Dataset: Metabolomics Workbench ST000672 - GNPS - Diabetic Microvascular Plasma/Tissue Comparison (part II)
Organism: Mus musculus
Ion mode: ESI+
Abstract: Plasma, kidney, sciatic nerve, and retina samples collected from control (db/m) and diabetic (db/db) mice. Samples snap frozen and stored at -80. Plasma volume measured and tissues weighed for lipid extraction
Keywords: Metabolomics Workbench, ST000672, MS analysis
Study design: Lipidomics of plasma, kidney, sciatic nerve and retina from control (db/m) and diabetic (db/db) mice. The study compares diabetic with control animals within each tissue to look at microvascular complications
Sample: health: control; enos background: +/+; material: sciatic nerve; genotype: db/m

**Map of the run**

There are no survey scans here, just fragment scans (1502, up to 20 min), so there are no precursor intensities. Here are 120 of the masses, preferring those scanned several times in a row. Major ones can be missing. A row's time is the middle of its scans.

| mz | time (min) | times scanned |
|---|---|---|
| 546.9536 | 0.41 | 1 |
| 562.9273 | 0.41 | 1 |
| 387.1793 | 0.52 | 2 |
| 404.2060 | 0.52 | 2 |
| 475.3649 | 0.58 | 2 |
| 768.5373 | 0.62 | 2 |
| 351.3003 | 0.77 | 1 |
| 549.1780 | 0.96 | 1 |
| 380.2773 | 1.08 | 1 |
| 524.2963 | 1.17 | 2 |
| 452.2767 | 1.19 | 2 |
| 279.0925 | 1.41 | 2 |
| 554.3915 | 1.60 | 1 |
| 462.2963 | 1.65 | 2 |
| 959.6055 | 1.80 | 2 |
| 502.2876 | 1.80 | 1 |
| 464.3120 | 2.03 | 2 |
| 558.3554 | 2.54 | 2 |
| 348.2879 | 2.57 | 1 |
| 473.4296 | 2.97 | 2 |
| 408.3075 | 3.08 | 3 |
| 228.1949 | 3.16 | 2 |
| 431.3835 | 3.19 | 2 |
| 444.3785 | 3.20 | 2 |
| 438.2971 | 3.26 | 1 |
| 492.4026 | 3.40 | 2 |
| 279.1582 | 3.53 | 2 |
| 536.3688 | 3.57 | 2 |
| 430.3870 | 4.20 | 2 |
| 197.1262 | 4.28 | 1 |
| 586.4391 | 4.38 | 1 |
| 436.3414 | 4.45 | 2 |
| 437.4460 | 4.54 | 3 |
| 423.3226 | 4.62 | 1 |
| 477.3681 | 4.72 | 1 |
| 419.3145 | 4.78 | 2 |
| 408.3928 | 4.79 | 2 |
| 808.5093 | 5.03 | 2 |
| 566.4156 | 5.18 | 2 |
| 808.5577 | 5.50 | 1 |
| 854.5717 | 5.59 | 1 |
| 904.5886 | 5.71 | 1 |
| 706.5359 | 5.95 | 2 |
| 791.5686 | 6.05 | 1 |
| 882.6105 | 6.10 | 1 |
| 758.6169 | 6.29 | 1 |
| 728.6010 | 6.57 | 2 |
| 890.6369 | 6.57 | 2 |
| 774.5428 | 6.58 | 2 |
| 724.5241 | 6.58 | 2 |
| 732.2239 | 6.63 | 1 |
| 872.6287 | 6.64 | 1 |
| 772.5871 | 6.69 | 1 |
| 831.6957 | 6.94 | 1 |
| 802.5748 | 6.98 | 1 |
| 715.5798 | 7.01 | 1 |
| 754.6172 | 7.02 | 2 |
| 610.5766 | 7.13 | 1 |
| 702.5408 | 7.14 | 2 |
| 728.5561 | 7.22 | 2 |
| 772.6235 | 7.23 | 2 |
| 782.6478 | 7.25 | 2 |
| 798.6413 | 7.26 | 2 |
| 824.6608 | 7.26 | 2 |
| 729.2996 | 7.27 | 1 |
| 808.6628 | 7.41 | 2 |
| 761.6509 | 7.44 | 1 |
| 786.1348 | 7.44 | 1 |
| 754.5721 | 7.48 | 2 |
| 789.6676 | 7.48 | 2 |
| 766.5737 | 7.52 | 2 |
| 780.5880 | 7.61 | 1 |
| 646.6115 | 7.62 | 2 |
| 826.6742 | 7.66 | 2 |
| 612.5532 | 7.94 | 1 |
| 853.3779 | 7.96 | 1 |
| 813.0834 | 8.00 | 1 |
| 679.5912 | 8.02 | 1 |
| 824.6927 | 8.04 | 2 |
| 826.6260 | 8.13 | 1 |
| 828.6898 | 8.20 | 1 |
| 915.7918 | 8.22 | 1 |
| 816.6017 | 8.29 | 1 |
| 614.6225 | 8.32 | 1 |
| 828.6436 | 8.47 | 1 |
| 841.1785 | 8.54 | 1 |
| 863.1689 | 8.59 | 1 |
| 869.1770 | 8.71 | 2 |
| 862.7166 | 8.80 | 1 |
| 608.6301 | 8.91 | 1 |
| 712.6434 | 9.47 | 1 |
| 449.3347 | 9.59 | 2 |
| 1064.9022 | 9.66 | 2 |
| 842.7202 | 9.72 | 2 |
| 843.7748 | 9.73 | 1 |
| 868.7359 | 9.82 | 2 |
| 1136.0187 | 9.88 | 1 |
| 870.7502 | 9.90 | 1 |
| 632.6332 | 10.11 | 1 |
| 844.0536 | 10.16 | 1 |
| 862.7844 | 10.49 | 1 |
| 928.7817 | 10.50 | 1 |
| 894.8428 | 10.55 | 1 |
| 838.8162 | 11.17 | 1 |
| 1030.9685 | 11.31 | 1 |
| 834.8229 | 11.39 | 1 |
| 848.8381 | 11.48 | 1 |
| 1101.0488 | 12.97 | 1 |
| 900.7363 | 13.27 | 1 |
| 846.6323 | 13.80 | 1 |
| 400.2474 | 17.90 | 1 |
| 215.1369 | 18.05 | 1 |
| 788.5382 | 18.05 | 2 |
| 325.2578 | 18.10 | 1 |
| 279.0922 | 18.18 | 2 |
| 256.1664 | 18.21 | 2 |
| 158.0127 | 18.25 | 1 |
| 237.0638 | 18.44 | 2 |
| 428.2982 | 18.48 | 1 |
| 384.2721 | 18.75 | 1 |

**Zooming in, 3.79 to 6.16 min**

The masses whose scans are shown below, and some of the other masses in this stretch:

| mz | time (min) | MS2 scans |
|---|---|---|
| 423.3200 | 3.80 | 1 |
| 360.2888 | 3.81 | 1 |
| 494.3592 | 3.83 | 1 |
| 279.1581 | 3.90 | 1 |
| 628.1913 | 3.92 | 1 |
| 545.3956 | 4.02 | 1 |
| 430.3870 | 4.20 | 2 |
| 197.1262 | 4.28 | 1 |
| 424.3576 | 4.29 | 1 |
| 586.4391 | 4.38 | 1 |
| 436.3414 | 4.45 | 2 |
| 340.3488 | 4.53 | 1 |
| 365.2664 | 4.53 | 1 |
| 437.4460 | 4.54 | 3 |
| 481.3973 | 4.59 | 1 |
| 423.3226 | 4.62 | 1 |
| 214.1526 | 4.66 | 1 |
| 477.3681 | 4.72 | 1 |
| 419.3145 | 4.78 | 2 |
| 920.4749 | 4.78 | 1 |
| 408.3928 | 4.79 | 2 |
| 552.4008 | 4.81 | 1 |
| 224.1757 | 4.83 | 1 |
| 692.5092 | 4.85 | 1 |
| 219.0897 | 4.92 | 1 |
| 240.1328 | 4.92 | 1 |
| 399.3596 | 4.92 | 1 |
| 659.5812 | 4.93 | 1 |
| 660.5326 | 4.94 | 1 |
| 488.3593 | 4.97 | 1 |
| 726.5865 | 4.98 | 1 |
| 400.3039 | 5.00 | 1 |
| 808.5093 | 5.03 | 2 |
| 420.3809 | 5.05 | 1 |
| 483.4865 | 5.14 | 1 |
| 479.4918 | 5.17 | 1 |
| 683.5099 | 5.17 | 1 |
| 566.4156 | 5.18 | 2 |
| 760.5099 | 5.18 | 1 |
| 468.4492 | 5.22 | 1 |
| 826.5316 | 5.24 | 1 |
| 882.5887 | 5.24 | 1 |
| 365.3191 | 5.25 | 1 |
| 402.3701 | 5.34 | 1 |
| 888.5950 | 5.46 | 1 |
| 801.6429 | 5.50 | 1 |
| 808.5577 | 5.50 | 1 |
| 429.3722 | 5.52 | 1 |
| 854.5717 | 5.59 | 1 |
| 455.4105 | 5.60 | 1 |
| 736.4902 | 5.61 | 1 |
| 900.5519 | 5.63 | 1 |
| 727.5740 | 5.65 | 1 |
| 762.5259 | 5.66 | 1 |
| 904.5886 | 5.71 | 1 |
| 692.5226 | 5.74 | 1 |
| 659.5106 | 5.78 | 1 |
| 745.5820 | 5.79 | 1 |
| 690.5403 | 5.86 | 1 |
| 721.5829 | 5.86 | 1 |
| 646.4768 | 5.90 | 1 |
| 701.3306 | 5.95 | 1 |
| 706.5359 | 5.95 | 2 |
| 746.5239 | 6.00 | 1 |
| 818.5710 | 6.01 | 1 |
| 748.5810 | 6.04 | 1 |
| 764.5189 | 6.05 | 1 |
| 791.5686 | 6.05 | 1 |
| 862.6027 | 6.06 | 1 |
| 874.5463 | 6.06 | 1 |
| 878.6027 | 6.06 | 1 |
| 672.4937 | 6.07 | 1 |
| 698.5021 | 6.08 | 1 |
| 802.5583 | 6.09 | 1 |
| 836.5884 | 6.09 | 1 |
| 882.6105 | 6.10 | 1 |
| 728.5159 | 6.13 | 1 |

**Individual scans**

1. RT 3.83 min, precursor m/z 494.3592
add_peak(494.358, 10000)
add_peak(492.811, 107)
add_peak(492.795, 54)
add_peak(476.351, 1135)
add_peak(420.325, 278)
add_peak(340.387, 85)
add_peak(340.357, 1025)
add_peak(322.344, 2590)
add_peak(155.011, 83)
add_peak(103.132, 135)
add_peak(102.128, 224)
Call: Lipid LPE O-20:1 (C25H52NO6P, [M+H]+); chains and positions are not fixed.
Fragment ions: 494.358 = C25H53NO6P+ precursor; 476.351 = C25H51NO5P+ (H2O lost); 420.325 = C22H47NO4P+ (C3H6O2 lost); 340.357 = C22H46NO+ (C3H7O5P lost); 322.344 = C22H44N+ (C3H9O6P lost); 102.128 = C6H16N+

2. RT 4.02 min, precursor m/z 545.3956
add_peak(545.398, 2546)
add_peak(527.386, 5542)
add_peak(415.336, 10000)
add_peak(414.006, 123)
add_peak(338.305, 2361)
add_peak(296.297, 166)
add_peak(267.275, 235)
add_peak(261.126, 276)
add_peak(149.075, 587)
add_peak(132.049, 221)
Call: Ion C29H57N2O5S+, likely [M+H]+ of C29H56N2O5S; structure open.
Possible structures for C29H56N2O5S [M+H]+ (probability): CCCCCCCCCCCCCCCCCC(=O)SCCNC(=O)CCNC(=O)C(O)C(C)(C)CO (in silico), p=17%; none of these, p=83%
Fragment ions: 545.398 = C29H57N2O5S+ precursor; 527.386 = C29H55N2O4S+ (H2O lost); 415.336 = C23H47N2O2S+ (C6H10O3 lost); 338.305 = C21H40NO2+; 149.075 = C5H13N2OS+

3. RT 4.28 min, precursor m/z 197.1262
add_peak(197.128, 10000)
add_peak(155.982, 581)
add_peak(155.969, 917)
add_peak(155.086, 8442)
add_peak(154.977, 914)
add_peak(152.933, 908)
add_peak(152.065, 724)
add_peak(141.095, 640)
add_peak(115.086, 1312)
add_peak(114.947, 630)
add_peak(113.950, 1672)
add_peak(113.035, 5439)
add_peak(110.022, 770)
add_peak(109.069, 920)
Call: Tentative composition C10H17N2O2+. A better scan would help confirm this.

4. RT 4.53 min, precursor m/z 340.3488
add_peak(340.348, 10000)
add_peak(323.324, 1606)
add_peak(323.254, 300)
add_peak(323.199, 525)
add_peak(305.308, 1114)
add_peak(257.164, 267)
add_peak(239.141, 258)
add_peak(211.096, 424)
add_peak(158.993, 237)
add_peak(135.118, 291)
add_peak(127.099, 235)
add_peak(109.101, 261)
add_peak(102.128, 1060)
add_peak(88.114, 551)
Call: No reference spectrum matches. Formula: undetermined. Precursor loses NH3 to 323.324. Low-mass fragments fit 135.118 C10H15+, 109.101 C8H13+, 102.128 C6H16N+.

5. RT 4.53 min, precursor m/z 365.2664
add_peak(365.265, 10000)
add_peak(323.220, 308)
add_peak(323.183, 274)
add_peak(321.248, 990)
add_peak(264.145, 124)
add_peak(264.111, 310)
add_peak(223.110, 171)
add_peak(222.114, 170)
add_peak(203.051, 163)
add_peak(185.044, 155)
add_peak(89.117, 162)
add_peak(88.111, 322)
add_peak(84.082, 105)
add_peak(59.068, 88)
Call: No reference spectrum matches. Formula: undetermined. Precursor loses C3H6 to 323.220. Low-mass fragments fit 88.111 C5H14N+.

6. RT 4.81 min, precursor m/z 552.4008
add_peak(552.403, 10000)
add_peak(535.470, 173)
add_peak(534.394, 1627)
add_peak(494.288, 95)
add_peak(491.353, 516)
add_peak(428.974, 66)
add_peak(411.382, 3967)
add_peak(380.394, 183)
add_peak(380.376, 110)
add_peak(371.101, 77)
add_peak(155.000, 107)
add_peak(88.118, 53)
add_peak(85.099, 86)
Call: Level 3: LPE 23:0 | C28H58NO7P | [M+H]+. The spectrum gives chain length, not branching or attachment site.
Fragment ions: 552.403 = C28H59NO7P+ precursor; 534.394 = C28H57NO6P+ (H2O lost); 411.382 = C26H51O3+ (C2H8NO4P lost)

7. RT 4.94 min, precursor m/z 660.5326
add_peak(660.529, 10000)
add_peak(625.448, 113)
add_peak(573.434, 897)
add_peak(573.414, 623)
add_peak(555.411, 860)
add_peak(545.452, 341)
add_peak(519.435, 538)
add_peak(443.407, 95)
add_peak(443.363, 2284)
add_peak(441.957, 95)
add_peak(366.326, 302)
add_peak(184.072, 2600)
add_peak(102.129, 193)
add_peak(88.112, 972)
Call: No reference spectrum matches. Formula: undetermined. Low-mass fragments fit 102.129 C6H16N+, 88.112 C5H14N+.

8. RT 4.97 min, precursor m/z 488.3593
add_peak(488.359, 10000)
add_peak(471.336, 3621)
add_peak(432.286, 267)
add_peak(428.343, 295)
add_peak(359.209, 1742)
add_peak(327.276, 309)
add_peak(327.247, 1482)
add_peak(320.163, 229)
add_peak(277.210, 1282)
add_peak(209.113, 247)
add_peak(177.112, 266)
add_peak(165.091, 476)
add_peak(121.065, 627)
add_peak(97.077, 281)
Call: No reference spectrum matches. Formula: undetermined. Precursor loses NH3 to 471.336. Low-mass fragments fit 121.065 C8H9O+.

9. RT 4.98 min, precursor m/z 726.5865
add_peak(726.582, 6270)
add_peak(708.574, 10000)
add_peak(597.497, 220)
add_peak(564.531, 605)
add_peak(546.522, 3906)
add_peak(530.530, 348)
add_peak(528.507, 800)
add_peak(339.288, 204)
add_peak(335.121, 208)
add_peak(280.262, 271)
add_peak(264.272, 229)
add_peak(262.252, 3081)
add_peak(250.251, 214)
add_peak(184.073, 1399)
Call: Ion C42H80NO8+, likely [M+H]+ of C42H79NO8; structure open.
Fragment ions: 726.582 = C42H80NO8+ precursor; 708.574 = C42H78NO7+ (H2O lost); 546.522 = C36H68NO2+ (C6H12O6 lost); 262.252 = C18H32N+

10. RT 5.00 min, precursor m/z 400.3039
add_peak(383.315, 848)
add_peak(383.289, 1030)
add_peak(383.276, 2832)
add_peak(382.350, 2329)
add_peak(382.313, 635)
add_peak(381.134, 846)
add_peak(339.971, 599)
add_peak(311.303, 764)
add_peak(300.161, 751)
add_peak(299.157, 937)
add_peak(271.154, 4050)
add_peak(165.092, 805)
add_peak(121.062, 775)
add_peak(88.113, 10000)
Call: Tentative composition C22H42NO5+. A better scan would help confirm this.
Fragment ions: 271.154 = C14H23O5+ (C8H19N lost)

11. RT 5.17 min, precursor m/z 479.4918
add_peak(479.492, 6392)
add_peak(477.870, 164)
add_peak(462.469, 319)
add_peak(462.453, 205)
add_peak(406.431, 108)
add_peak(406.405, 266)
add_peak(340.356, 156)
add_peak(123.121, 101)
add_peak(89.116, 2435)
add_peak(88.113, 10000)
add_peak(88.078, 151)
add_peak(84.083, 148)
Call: Ion C31H63N2O+, likely [M+H]+ of C31H62N2O; structure open.
Possible structures for C31H62N2O [M+H]+ (probability): CCCCCCCCCCCCCCCCCCCCCC(=O)NC1CC(C)(C)NC(C)(C)C1 (in silico), p=22%; none of these, p=78%
Fragment ions: 479.492 = C31H63N2O+ precursor; 88.113 = C5H14N+

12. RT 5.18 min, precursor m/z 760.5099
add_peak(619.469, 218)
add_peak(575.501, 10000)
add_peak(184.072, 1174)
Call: Lipid PS 34:2 (C40H74NO10P, [M+H]+); chains and positions are not fixed.
Fragment ions: 575.501 = C37H67O4+ (C3H8NO6P lost); 184.072 = C5H15NO4P+

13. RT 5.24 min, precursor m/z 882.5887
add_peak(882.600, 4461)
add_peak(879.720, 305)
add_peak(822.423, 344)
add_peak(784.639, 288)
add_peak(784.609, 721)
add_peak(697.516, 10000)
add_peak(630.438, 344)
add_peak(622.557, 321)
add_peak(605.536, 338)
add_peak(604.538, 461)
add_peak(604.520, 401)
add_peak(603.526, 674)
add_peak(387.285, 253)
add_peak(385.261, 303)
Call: Likely the lipid Hex2Cer 34:2;O2 (C46H85NO13, [M+Na]+). Another ion of the same compound would help confirm this.
Fragment ions: 882.600 = C46H85NNaO13+ precursor; 697.516 = C39H71NO9+•

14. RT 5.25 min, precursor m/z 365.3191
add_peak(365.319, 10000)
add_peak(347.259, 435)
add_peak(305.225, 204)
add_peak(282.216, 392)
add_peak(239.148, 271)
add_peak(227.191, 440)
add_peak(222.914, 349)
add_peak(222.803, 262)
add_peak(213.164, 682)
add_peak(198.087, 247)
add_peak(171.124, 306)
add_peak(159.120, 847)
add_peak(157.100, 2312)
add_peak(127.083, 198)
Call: Tentative composition C27H41+. A better scan would help confirm this.

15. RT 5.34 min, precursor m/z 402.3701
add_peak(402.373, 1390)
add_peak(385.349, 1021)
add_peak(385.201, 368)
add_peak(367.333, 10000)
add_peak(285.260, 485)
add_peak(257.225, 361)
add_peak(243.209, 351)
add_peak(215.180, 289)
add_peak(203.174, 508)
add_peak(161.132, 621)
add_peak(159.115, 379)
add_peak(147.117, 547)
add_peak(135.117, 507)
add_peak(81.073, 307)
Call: The ion is C27H48NO+.
Fragment ions: 402.373 = C27H48NO+ precursor; 367.333 = C27H43+ (H2O + NH3 lost); 161.132 = C12H17+; 147.117 = C11H15+; 135.117 = C10H15+

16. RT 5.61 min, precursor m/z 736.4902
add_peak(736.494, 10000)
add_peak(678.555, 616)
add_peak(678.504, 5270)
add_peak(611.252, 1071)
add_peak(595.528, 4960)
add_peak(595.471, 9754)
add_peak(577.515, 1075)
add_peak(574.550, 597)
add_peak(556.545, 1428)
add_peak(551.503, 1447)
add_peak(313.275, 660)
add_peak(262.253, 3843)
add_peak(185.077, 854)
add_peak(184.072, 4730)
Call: The ion is C41H71NO8P+.
Fragment ions: 736.494 = C41H71NO8P+ precursor; 595.471 = C39H63O4+ (C2H8NO4P lost); 577.515 = C37H69O4+ (C4H2NO4P lost); 556.545 = C38H70NO+ (C3HO7P lost); 551.503 = C35H67O4+ (C6H4NO4P lost); 313.275 = C19H37O3+; 262.253 = C18H32N+; 184.072 = C5H15NO4P+

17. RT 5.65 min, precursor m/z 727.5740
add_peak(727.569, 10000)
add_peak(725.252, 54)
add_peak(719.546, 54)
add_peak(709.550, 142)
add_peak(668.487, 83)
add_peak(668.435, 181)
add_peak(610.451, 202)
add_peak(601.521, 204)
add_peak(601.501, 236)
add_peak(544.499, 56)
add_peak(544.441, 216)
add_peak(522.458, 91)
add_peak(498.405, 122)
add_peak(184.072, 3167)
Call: [M+H]+ of SM 36:3;O2, C41H79N2O6P (rule-based lipid annotation). Sum composition; the individual chains are not resolved.
Fragment ions: 727.569 = C41H80N2O6P+ precursor; 184.072 = C5H15NO4P+

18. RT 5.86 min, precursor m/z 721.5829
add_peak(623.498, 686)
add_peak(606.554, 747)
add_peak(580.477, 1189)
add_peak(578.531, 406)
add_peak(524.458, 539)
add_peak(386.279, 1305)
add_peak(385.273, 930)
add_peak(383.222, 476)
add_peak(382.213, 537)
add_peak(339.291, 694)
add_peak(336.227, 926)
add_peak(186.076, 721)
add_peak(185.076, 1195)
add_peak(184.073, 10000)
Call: A weak lead: PC O-31:1, C39H78NO7P, [M+NH4]+.
Fragment ions: 623.498 = C34H72O7P+ (C5H10N2 lost); 386.279 = C21H41NO3P+; 382.213 = C20H33NO4P+; 184.073 = C5H15NO4P+

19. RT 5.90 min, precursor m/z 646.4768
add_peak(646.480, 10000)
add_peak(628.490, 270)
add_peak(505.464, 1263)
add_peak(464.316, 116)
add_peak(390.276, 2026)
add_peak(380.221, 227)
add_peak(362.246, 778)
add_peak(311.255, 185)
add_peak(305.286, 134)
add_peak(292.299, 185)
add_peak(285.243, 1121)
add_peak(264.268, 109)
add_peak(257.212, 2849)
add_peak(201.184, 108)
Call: A weak lead: PE O-30:2, C35H68NO7P, [M+H]+.
Fragment ions: 646.480 = C35H69NO7P+ precursor; 505.464 = C33H61O3+ (C2H8NO4P lost); 464.316 = C23H47NO6P+ (C12H22O lost); 390.276 = C20H41NO4P+; 380.221 = C17H35NO6P+; 362.246 = C18H37NO4P+; 305.286 = C21H37O+; 292.299 = C20H38N+; 285.243 = C17H33O3+; 257.212 = C15H29O3+

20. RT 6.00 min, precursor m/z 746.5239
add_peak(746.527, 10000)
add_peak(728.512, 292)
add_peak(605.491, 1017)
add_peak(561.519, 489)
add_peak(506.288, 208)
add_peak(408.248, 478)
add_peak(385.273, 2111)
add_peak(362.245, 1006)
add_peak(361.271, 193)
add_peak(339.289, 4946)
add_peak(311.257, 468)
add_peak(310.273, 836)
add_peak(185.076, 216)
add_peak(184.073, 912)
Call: A weak lead: PS O-34:2, C40H76NO9P, [M+H]+.
Fragment ions: 746.527 = C40H77NO9P+ precursor; 605.491 = C34H70O6P+ (C6H7NO3 lost); 506.288 = C24H45NO8P+; 408.248 = C19H39NO6P+; 339.289 = C21H39O3+; 311.257 = C19H35O3+; 310.273 = C19H36NO2+; 184.073 = C5H15NO4P+

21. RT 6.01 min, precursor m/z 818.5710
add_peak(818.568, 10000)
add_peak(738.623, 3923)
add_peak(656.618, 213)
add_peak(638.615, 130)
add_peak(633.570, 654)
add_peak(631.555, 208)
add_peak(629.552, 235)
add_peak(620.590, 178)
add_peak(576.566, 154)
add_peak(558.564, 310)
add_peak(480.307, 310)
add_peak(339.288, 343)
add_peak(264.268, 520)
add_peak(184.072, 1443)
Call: Tentative composition C47H81NO8P+. A better scan would help confirm this.

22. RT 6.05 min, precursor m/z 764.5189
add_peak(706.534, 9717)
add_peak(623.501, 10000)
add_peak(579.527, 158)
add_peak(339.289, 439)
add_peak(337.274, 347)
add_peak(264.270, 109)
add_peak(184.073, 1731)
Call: The ion is C43H75NO8P+.

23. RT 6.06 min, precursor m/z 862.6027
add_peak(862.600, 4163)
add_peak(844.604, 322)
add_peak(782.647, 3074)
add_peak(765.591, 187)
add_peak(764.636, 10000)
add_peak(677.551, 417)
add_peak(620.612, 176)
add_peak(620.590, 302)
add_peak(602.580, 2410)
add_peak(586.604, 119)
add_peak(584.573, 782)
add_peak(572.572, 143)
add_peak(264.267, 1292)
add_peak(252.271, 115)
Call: The ion is C46H88NO11S+.

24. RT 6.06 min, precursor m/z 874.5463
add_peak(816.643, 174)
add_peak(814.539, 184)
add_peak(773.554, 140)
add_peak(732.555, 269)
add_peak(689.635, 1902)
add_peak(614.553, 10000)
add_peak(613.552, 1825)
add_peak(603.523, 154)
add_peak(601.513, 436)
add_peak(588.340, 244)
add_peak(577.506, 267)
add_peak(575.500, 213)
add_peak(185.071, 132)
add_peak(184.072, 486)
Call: Likely the lipid SHexCer 38:1;O2 (C44H85NO11S, [M+K]+). Another ion of the same compound would help confirm this.
Fragment ions: 614.553 = C37H76NO3S+; 613.552 = C41H73O3+

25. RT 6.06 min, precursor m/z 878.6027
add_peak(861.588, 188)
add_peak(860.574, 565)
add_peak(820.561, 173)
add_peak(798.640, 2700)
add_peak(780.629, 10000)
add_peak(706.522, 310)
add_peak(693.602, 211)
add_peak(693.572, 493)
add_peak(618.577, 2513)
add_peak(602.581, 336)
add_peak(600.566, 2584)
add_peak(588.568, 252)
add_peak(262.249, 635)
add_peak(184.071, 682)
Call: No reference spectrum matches. Formula: undetermined. Precursor loses HPO3 to 798.640, H3PO4 to 780.629.

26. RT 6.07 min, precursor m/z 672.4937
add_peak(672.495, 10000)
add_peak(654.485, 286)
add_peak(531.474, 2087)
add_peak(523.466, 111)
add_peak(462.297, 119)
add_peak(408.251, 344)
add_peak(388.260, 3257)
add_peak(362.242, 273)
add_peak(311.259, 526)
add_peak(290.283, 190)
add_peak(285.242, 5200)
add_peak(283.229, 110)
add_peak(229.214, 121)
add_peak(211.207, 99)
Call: A weak lead: PE O-32:3, C37H70NO7P, [M+H]+.
Fragment ions: 672.495 = C37H71NO7P+ precursor; 654.485 = C37H69NO6P+ (H2O lost); 531.474 = C35H63O3+ (C2H8NO4P lost); 408.251 = C19H39NO6P+; 388.260 = C20H39NO4P+; 311.259 = C19H35O3+; 285.242 = C17H33O3+

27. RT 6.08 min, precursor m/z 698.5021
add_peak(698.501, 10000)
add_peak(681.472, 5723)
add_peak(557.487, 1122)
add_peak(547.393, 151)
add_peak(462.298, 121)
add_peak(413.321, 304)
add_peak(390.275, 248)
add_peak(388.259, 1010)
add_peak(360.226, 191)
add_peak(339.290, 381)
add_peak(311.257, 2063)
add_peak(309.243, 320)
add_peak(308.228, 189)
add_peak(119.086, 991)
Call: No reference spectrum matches. Formula: undetermined. Precursor loses C2H8NO4P to 557.487. Low-mass fragments fit 119.086 C9H11+.

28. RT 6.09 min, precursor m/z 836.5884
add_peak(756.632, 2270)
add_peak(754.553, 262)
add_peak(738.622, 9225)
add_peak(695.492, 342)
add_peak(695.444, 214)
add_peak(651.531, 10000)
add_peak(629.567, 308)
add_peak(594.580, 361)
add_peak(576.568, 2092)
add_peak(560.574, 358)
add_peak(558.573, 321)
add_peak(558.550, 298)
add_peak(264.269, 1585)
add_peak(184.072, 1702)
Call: Comes out with scan 24, and the two masses fit one molecule, C44H85NO11S, as [M+K]+ there and [M+H]+ here. Lipid SHexCer 38:1;O2 (C44H85NO11S, [M+H]+); chains and positions are not fixed.
Fragment ions: 756.632 = C44H86NO8+ (SO3 lost); 738.622 = C44H84NO7+ (H2O4S lost); 651.531 = C43H71O4+; 576.568 = C38H74NO2+; 264.269 = C18H34N+

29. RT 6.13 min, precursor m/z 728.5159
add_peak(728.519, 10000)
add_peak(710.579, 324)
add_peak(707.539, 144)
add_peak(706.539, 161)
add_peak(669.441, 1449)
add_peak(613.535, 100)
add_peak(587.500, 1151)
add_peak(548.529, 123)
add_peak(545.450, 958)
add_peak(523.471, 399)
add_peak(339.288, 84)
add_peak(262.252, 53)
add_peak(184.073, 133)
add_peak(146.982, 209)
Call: Tentative composition C38H76NNaO8P+. Class: Glycerophospholipids.
Fragment ions: 728.519 = C38H76NNaO8P+ precursor; 613.535 = C37H74O4P+ (CH2NNaO4 lost); 587.500 = C36H68NaO4+ (C2H8NO4P lost); 146.982 = C2H5NaO4P+

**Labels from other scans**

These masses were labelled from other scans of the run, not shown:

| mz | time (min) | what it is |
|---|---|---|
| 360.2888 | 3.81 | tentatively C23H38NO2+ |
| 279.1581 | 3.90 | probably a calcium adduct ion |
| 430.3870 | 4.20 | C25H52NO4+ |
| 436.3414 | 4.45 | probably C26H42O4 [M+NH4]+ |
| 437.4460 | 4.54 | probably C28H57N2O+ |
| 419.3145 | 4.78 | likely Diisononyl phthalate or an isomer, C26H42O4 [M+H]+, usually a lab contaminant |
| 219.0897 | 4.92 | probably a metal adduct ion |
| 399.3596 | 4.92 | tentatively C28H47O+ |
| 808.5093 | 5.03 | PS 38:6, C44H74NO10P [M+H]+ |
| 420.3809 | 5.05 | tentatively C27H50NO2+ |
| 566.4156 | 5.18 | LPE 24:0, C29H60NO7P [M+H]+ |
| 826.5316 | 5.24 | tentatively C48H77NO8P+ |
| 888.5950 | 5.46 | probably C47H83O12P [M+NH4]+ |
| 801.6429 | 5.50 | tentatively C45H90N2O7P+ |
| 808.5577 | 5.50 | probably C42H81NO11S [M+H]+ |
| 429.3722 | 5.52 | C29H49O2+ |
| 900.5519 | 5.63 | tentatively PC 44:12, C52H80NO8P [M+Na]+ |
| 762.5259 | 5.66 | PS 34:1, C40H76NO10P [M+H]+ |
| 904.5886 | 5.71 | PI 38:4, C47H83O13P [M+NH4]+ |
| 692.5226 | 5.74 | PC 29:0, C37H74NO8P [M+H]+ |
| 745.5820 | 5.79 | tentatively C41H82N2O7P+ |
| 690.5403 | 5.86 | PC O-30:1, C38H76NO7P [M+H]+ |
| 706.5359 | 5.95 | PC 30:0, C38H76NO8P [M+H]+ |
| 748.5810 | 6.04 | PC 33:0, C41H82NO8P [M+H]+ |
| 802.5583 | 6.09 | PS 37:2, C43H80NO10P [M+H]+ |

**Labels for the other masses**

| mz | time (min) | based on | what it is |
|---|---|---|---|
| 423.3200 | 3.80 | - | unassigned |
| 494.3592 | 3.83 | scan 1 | LPE O-20:1, C25H52NO6P [M+H]+ |
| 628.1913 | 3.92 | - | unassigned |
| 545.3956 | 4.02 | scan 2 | probably C29H56N2O5S [M+H]+ |
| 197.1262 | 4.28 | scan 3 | tentatively C10H17N2O2+ |
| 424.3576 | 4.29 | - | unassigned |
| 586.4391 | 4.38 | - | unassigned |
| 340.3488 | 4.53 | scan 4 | unassigned |
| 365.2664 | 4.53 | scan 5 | unassigned |
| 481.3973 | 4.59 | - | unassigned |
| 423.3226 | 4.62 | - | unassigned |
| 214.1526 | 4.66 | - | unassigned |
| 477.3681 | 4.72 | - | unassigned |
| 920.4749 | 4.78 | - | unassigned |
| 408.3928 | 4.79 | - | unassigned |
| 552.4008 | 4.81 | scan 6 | LPE 23:0, C28H58NO7P [M+H]+ |
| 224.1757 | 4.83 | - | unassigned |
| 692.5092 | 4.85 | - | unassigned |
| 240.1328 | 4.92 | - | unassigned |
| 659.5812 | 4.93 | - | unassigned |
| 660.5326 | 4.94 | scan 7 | unassigned |
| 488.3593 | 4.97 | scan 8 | unassigned |
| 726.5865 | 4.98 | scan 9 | probably C42H79NO8 [M+H]+ |
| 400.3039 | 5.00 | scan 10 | tentatively C22H42NO5+ |
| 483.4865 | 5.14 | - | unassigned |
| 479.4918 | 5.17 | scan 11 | probably C31H62N2O [M+H]+ |
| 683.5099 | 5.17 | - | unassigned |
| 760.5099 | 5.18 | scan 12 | PS 34:2, C40H74NO10P [M+H]+ |
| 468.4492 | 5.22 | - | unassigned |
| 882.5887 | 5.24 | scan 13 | likely Hex2Cer 34:2;O2, C46H85NO13 [M+Na]+ |
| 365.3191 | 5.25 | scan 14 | tentatively C27H41+ |
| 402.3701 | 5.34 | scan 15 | C27H48NO+ |
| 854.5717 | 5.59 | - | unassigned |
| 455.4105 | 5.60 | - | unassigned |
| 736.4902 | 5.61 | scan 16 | C41H71NO8P+ |
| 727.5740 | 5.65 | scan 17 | SM 36:3;O2, C41H79N2O6P [M+H]+ |
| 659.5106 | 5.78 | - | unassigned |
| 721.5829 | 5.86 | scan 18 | tentatively PC O-31:1, C39H78NO7P [M+NH4]+ |
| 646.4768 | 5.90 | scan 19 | tentatively PE O-30:2, C35H68NO7P [M+H]+ |
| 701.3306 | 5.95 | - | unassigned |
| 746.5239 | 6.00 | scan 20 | tentatively PS O-34:2, C40H76NO9P [M+H]+ |
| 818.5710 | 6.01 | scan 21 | tentatively C47H81NO8P+ |
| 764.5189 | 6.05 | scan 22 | probably C43H75NO8P+ |
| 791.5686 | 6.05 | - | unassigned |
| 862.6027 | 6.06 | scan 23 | probably C46H88NO11S+ |
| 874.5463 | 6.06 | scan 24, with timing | probably [M+K]+ of the molecule that gives 836.5884 (SHexCer 38:1;O2) |
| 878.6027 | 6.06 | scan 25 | unassigned |
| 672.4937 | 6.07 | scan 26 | tentatively PE O-32:3, C37H70NO7P [M+H]+ |
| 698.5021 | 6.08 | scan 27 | unassigned |
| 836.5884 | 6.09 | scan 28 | SHexCer 38:1;O2, C44H85NO11S [M+H]+ |
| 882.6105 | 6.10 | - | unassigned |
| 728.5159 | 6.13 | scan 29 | tentatively C38H76NNaO8P+ |

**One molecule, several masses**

- At 6.09 min, 2 masses probably come from one molecule, SHexCer 38:1;O2 (C44H85NO11S): 836.5884 [M+H]+ and 874.5463 [M+K]+.